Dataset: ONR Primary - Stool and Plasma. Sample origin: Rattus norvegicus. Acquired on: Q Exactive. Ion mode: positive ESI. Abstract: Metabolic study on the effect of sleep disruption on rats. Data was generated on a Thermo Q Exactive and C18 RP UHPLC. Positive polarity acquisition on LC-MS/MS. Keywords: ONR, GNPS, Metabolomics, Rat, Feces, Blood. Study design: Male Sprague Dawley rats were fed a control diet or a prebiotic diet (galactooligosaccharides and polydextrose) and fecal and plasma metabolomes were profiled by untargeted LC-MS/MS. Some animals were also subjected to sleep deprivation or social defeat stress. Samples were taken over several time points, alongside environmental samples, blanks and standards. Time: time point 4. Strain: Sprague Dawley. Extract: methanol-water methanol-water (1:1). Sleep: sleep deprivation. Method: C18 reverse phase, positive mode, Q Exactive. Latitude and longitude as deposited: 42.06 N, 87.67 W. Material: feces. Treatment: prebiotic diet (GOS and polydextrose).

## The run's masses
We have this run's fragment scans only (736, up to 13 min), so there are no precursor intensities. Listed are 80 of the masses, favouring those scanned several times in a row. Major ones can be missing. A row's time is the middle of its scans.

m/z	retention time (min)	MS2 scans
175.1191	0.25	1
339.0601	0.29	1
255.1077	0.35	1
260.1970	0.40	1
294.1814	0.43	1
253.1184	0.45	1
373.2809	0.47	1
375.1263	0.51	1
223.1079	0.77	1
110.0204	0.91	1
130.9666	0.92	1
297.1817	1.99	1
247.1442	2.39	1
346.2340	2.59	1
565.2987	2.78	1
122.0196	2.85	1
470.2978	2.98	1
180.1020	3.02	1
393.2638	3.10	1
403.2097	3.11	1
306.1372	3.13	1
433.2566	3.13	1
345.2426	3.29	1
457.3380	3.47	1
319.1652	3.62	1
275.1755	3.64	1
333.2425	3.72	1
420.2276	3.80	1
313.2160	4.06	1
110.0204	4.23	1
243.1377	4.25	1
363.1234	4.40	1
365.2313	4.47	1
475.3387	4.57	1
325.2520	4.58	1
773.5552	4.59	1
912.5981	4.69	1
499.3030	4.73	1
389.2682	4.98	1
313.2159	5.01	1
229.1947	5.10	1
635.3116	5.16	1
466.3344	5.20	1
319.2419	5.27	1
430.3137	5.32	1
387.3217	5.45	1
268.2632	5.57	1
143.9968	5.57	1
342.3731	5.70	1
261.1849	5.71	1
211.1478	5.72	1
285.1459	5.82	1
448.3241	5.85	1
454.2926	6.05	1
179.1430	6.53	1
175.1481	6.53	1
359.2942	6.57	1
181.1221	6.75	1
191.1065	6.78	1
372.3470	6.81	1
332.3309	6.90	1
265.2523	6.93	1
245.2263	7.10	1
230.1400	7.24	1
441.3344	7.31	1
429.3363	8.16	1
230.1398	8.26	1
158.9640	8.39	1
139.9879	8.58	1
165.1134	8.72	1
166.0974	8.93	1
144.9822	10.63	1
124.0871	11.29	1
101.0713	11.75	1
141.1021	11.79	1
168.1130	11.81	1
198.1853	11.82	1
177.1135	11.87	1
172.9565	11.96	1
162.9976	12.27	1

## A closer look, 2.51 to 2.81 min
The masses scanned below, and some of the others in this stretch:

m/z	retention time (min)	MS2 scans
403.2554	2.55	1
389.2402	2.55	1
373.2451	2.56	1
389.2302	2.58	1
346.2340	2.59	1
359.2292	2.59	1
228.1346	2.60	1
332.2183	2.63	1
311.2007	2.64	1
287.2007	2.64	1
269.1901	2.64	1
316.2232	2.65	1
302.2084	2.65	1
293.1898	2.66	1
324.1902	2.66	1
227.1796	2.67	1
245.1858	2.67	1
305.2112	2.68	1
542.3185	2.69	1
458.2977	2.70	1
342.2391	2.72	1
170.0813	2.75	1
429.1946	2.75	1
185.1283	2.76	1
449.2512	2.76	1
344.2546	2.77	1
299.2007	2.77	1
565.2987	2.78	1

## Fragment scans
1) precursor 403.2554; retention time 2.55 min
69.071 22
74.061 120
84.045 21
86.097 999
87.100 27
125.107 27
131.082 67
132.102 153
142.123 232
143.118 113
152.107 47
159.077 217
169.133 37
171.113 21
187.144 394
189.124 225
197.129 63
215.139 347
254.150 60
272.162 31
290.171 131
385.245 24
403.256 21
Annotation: Ion C18H35N4O6+, likely [M+H]+ of C18H34N4O6; structure open. Confidence 0.99.
Fragment ions:
74.061 = C3H8NO+
86.097 = C5H12N+
131.082 = C5H11N2O2+
132.102 = C6H14NO2+
142.123 = C8H16NO+
143.118 = C7H15N2O+
152.107 = C9H14NO+
159.077 = C6H11N2O3+
187.144 = C9H19N2O2+
189.124 = C8H17N2O3+
197.129 = C10H17N2O2+
215.139 = C10H19N2O3+
254.150 = C12H20N3O3+
290.171 = C12H24N3O5+
403.256 = C18H35N4O6+ (precursor)

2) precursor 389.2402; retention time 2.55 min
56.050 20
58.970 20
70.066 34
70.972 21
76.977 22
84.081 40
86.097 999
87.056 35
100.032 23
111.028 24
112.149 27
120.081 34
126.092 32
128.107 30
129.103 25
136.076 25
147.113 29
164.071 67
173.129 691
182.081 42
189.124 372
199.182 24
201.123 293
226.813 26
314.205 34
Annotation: Ion C17H33N4O6+, likely [M+H]+ of C17H32N4O6; structure open. Confidence 0.97.
Fragment ions:
86.097 = C5H12N+
164.071 = C9H10NO2+
173.129 = C8H17N2O2+
182.081 = C9H12NO3+
189.124 = C8H17N2O3+
201.123 = C9H17N2O3+
Candidates for C17H32N4O6 [M+H]+, with the chance of each:
CC(C)CC(NC(=O)C(N)CO)C(=O)NC(CC(C)C)C(=O)NCC(=O)O (in silico) (12%)
CCC(C)C(NC(=O)C(N)CO)C(=O)NC(CC(C)C)C(=O)NCC(=O)O (in silico) (3%)
other (85%)

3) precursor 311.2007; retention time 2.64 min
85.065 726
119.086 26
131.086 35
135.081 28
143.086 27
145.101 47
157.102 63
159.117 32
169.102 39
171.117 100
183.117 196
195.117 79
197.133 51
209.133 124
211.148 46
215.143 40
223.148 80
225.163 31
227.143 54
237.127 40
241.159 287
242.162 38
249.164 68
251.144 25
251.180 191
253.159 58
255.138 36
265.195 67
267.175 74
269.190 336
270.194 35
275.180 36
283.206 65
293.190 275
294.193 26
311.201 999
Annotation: Ion formula C21H27O2+; adduct and structure open. Confidence 0.99.
Fragment ions:
85.065 = C5H9O+
131.086 = C10H11+
145.101 = C11H13+
157.102 = C12H13+
159.117 = C12H15+
169.102 = C13H13+
171.117 = C13H15+
183.117 = C14H15+
195.117 = C15H15+
197.133 = C15H17+
209.133 = C16H17+
211.148 = C16H19+
215.143 = C15H19O+
223.148 = C17H19+
227.143 = C16H19O+
237.127 = C17H17O+
241.159 = C17H21O+
249.164 = C19H21+
251.180 = C19H23+
253.159 = C18H21O+
255.138 = C17H19O2+
265.195 = C20H25+
267.175 = C19H23O+
269.190 = C19H25O+
275.180 = C21H23+
283.206 = C20H27O+
293.190 = C21H25O+
311.201 = C21H27O2+ (precursor)

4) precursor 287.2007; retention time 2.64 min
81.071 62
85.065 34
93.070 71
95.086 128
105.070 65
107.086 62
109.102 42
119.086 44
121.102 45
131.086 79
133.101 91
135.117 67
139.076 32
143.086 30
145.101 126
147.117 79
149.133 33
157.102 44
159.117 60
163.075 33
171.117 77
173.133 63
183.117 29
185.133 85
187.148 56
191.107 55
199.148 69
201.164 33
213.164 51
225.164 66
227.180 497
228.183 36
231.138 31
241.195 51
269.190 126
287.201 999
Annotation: Ion formula C19H27O2+; adduct and structure open. Confidence 0.99.
Fragment ions:
81.071 = C6H9+
85.065 = C5H9O+
93.070 = C7H9+
95.086 = C7H11+
105.070 = C8H9+
107.086 = C8H11+
109.102 = C8H13+
119.086 = C9H11+
121.102 = C9H13+
131.086 = C10H11+
133.101 = C10H13+
135.117 = C10H15+
139.076 = C8H11O2+
143.086 = C11H11+
145.101 = C11H13+
147.117 = C11H15+
149.133 = C11H17+
157.102 = C12H13+
159.117 = C12H15+
163.075 = C10H11O2+
171.117 = C13H15+
173.133 = C13H17+
183.117 = C14H15+
185.133 = C14H17+
187.148 = C14H19+
191.107 = C12H15O2+
199.148 = C15H19+
201.164 = C15H21+
213.164 = C16H21+
225.164 = C17H21+
227.180 = C17H23+
231.138 = C15H19O2+
241.195 = C18H25+
269.190 = C19H25O+
287.201 = C19H27O2+ (precursor)

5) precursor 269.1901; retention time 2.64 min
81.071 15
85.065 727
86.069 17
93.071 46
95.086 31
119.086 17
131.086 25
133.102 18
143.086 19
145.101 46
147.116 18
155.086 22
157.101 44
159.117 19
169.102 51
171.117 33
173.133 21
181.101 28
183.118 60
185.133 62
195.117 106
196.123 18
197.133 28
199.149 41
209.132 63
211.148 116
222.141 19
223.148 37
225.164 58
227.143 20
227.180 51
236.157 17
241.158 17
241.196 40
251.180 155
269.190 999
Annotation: Ion formula C19H25O+; adduct and structure open. Confidence 1.00.
Fragment ions:
85.065 = C5H9O+
93.071 = C7H9+
95.086 = C7H11+
145.101 = C11H13+
157.101 = C12H13+
169.102 = C13H13+
171.117 = C13H15+
183.118 = C14H15+
185.133 = C14H17+
195.117 = C15H15+
199.149 = C15H19+
209.132 = C16H17+
211.148 = C16H19+
223.148 = C17H19+
225.164 = C17H21+
227.180 = C17H23+
241.196 = C18H25+
251.180 = C19H23+
269.190 = C19H25O+ (precursor)

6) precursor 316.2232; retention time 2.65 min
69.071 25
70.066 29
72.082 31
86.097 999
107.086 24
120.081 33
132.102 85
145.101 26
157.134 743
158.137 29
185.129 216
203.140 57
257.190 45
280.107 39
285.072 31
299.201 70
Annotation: Ion C15H30N3O4+, likely [M+H]+ of C15H29N3O4; structure open. Confidence 0.98.
Fragment ions:
86.097 = C5H12N+
132.102 = C6H14NO2+
157.134 = C8H17N2O+
185.129 = C9H17N2O2+
203.140 = C9H19N2O3+
Candidates for C15H29N3O4 [M+H]+, with the chance of each:
Ala-Ile-Ile, CCC(C)C(NC(=O)C(NC(=O)C(C)N)C(C)CC)C(=O)O (8%)
Ala-Ile-Leu, CCC(C)C(NC(=O)C(C)N)C(=O)NC(CC(C)C)C(=O)O (6%)
Ala-Leu-Ile, CCC(C)C(NC(=O)C(CC(C)C)NC(=O)C(C)N)C(=O)O (5%)
Ala-Leu-Leu, CC(C)CC(NC(=O)C(CC(C)C)NC(=O)C(C)N)C(=O)O (3%)
other (78%)

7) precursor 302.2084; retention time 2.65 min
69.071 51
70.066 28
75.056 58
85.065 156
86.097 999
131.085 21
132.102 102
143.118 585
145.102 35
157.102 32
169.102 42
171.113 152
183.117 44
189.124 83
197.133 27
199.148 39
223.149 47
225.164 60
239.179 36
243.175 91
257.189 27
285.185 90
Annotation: Ion C14H28N3O4+, likely [M+H]+ of C14H27N3O4; structure open. Confidence 0.95.
Fragment ions:
69.071 = C5H9+
75.056 = C2H7N2O+
85.065 = C5H9O+
86.097 = C5H12N+
132.102 = C6H14NO2+
143.118 = C7H15N2O+
169.102 = C13H13+
171.113 = C8H15N2O2+
189.124 = C8H17N2O3+
Candidates for C14H27N3O4 [M+H]+, with the chance of each:
Gly-Ile-Ile, CCC(C)C(NC(=O)C(NC(=O)CN)C(C)CC)C(=O)O (17%)
Gly-Leu-Ile, CCC(C)C(NC(=O)C(CC(C)C)NC(=O)CN)C(=O)O (5%)
Gly-Ile-Leu, CCC(C)C(NC(=O)CN)C(=O)NC(CC(C)C)C(=O)O (4%)
other (74%)

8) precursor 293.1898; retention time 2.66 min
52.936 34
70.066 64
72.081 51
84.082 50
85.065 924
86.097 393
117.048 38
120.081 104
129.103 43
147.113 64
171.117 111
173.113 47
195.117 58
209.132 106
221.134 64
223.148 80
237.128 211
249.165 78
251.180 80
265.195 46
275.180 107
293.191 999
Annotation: Neutral losses: H2O to 275.180, C4H8 to 237.128. By mass alone: 171.117 C13H15+, 147.113 C6H15N2O2+, 86.097 C5H12N+, 85.065 C5H9O+, 84.082 C5H10N+, 72.081 C4H10N+, 70.066 C4H8N+.

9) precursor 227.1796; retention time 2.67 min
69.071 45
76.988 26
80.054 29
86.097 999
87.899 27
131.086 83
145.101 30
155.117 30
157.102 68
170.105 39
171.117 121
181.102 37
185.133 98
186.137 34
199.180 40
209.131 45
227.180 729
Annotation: Neutral losses: C4H8 to 171.117. By mass alone: 171.117 C13H15+, 157.102 C12H13+, 131.086 C10H11+.

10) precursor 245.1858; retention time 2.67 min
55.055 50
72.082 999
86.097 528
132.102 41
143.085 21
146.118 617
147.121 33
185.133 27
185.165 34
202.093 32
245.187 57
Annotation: Ion C12H25N2O3+, likely [M+H]+ of C12H24N2O3; structure open. Confidence 1.00.
Fragment ions:
55.055 = C4H7+
72.082 = C4H10N+
86.097 = C5H12N+
132.102 = C6H14NO2+
146.118 = C7H16NO2+
245.187 = C12H25N2O3+ (precursor)

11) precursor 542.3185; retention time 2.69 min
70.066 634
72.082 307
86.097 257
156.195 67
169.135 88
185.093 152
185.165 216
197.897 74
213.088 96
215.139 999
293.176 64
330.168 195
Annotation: Ion C25H44N5O8+, likely [M+H]+ of C25H43N5O8; structure open. Confidence 0.99.
Fragment ions:
70.066 = C4H8N+
72.082 = C4H10N+
86.097 = C5H12N+
169.135 = C9H17N2O+
185.093 = C8H13N2O3+
185.165 = C10H21N2O+
213.088 = C9H13N2O4+
215.139 = C10H19N2O3+
330.168 = C14H24N3O6+
Candidates for C25H43N5O8 [M+H]+, with the chance of each:
CCC(C)C(NC(=O)C(N)C(C)C)C(=O)NC(CC(=O)O)C(=O)N1CCCC1C(=O)NC(C(=O)O)C(C)C (in silico) (6%)
CC(C)CC(NC(=O)C(N)C(C)C)C(=O)NC(CC(=O)O)C(=O)N1CCCC1C(=O)NC(C(=O)O)C(C)C (in silico) (4%)
other (90%)

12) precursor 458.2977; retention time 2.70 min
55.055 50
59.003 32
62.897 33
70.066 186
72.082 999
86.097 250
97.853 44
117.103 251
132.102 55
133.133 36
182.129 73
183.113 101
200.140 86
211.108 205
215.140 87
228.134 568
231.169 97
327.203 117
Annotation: Ion C21H40N5O6+, likely [M+H]+ of C21H39N5O6; structure open. Confidence 0.99.
Fragment ions:
55.055 = C4H7+
70.066 = C4H8N+
72.082 = C4H10N+
86.097 = C5H12N+
117.103 = C5H13N2O+
132.102 = C6H14NO2+
182.129 = C9H16N3O+
183.113 = C9H15N2O2+
200.140 = C9H18N3O2+
211.108 = C10H15N2O3+
215.140 = C10H19N2O3+
228.134 = C10H18N3O3+
327.203 = C15H27N4O4+
Candidates for C21H39N5O6 [M+H]+, with the chance of each:
CC(C)CC(NC(=O)C(NC(=O)C(CCC(N)=O)NC(=O)C(N)C(C)C)C(C)C)C(=O)O (in silico) (7%)
CCC(C)C(NC(=O)C(NC(=O)C(CCC(N)=O)NC(=O)C(N)C(C)C)C(C)C)C(=O)O (in silico) (3%)
other (90%)

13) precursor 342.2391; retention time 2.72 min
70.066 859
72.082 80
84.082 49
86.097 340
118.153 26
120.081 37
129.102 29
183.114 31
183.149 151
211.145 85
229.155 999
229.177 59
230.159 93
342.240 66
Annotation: Level 2: diprotin A | C17H31N3O4 | [M+H]+ | CCC(C)C(N)C(=O)N1CCCC1C(=O)NC(C(=O)O)C(C)CC No standard was run, so an isomer is possible.
Fragment ions:
70.066 = C4H8N+
72.082 = C4H10N+
84.082 = C5H10N+
86.097 = C5H12N+
129.102 = C6H13N2O+
183.149 = C10H19N2O+
211.145 = C11H19N2O2+
229.155 = C11H21N2O3+
342.240 = C17H32N3O4+ (precursor)

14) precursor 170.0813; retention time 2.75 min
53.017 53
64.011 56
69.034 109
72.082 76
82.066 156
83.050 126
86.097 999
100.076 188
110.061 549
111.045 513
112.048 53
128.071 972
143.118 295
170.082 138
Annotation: Ion formula C8H12NO3+; adduct and structure open. Confidence 1.00.
Fragment ions:
69.034 = C4H5O+
72.082 = C4H10N+
82.066 = C5H8N+
83.050 = C5H7O+
86.097 = C5H12N+
100.076 = C5H10NO+
110.061 = C6H8NO+
111.045 = C6H7O2+
128.071 = C6H10NO2+
170.082 = C8H12NO3+ (precursor)

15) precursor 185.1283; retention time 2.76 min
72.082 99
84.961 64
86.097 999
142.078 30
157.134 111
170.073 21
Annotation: Ion formula C9H17N2O2+; adduct and structure open. Confidence 1.00.
Fragment ions:
72.082 = C4H10N+
86.097 = C5H12N+
157.134 = C8H17N2O+

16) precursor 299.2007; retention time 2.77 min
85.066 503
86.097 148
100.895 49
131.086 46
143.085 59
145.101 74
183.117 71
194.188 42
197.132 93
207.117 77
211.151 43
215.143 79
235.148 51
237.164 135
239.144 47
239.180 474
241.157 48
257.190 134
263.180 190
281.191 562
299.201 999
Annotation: The ion is best explained as C20H27O2+.
Fragment ions:
85.066 = C5H9O+
131.086 = C10H11+
143.085 = C11H11+
145.101 = C11H13+
183.117 = C14H15+
197.132 = C15H17+
215.143 = C15H19O+
235.148 = C18H19+
237.164 = C18H21+
239.144 = C17H19O+
239.180 = C18H23+
257.190 = C18H25O+
263.180 = C20H23+
281.191 = C20H25O+
299.201 = C20H27O2+ (precursor)

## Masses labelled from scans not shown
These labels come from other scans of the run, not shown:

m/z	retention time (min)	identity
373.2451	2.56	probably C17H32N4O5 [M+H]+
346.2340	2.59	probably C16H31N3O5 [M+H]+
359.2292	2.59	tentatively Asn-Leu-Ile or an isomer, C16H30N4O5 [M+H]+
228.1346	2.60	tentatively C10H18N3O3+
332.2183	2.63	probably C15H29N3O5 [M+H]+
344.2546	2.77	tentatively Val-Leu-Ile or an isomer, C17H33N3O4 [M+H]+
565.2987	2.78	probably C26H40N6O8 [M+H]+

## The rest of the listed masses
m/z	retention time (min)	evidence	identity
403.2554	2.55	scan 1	probably C18H34N4O6 [M+H]+
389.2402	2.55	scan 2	probably C17H32N4O6 [M+H]+
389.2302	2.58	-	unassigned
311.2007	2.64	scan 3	C21H27O2+
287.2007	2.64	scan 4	C19H27O2+
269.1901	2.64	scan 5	C19H25O+
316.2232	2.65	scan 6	probably C15H29N3O4 [M+H]+
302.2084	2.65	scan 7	probably C14H27N3O4 [M+H]+
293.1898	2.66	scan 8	unassigned
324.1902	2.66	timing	probably [M+Na]+ of the molecule that gives 302.2084 (C14H27N3O4)
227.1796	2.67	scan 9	unassigned
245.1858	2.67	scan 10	probably C12H24N2O3 [M+H]+
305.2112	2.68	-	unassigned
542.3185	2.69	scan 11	probably C25H43N5O8 [M+H]+
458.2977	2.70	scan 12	probably C21H39N5O6 [M+H]+
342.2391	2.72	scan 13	putatively diprotin A or an isomer, C17H31N3O4 [M+H]+
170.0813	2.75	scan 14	C8H12NO3+
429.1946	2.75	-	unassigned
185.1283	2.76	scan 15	C9H17N2O2+
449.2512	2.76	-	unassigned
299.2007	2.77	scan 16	C20H27O2+

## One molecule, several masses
- At 2.65 min, 2 masses probably come from one molecule, C14H27N3O4: 302.2084 [M+H]+ and 324.1902 [M+Na]+.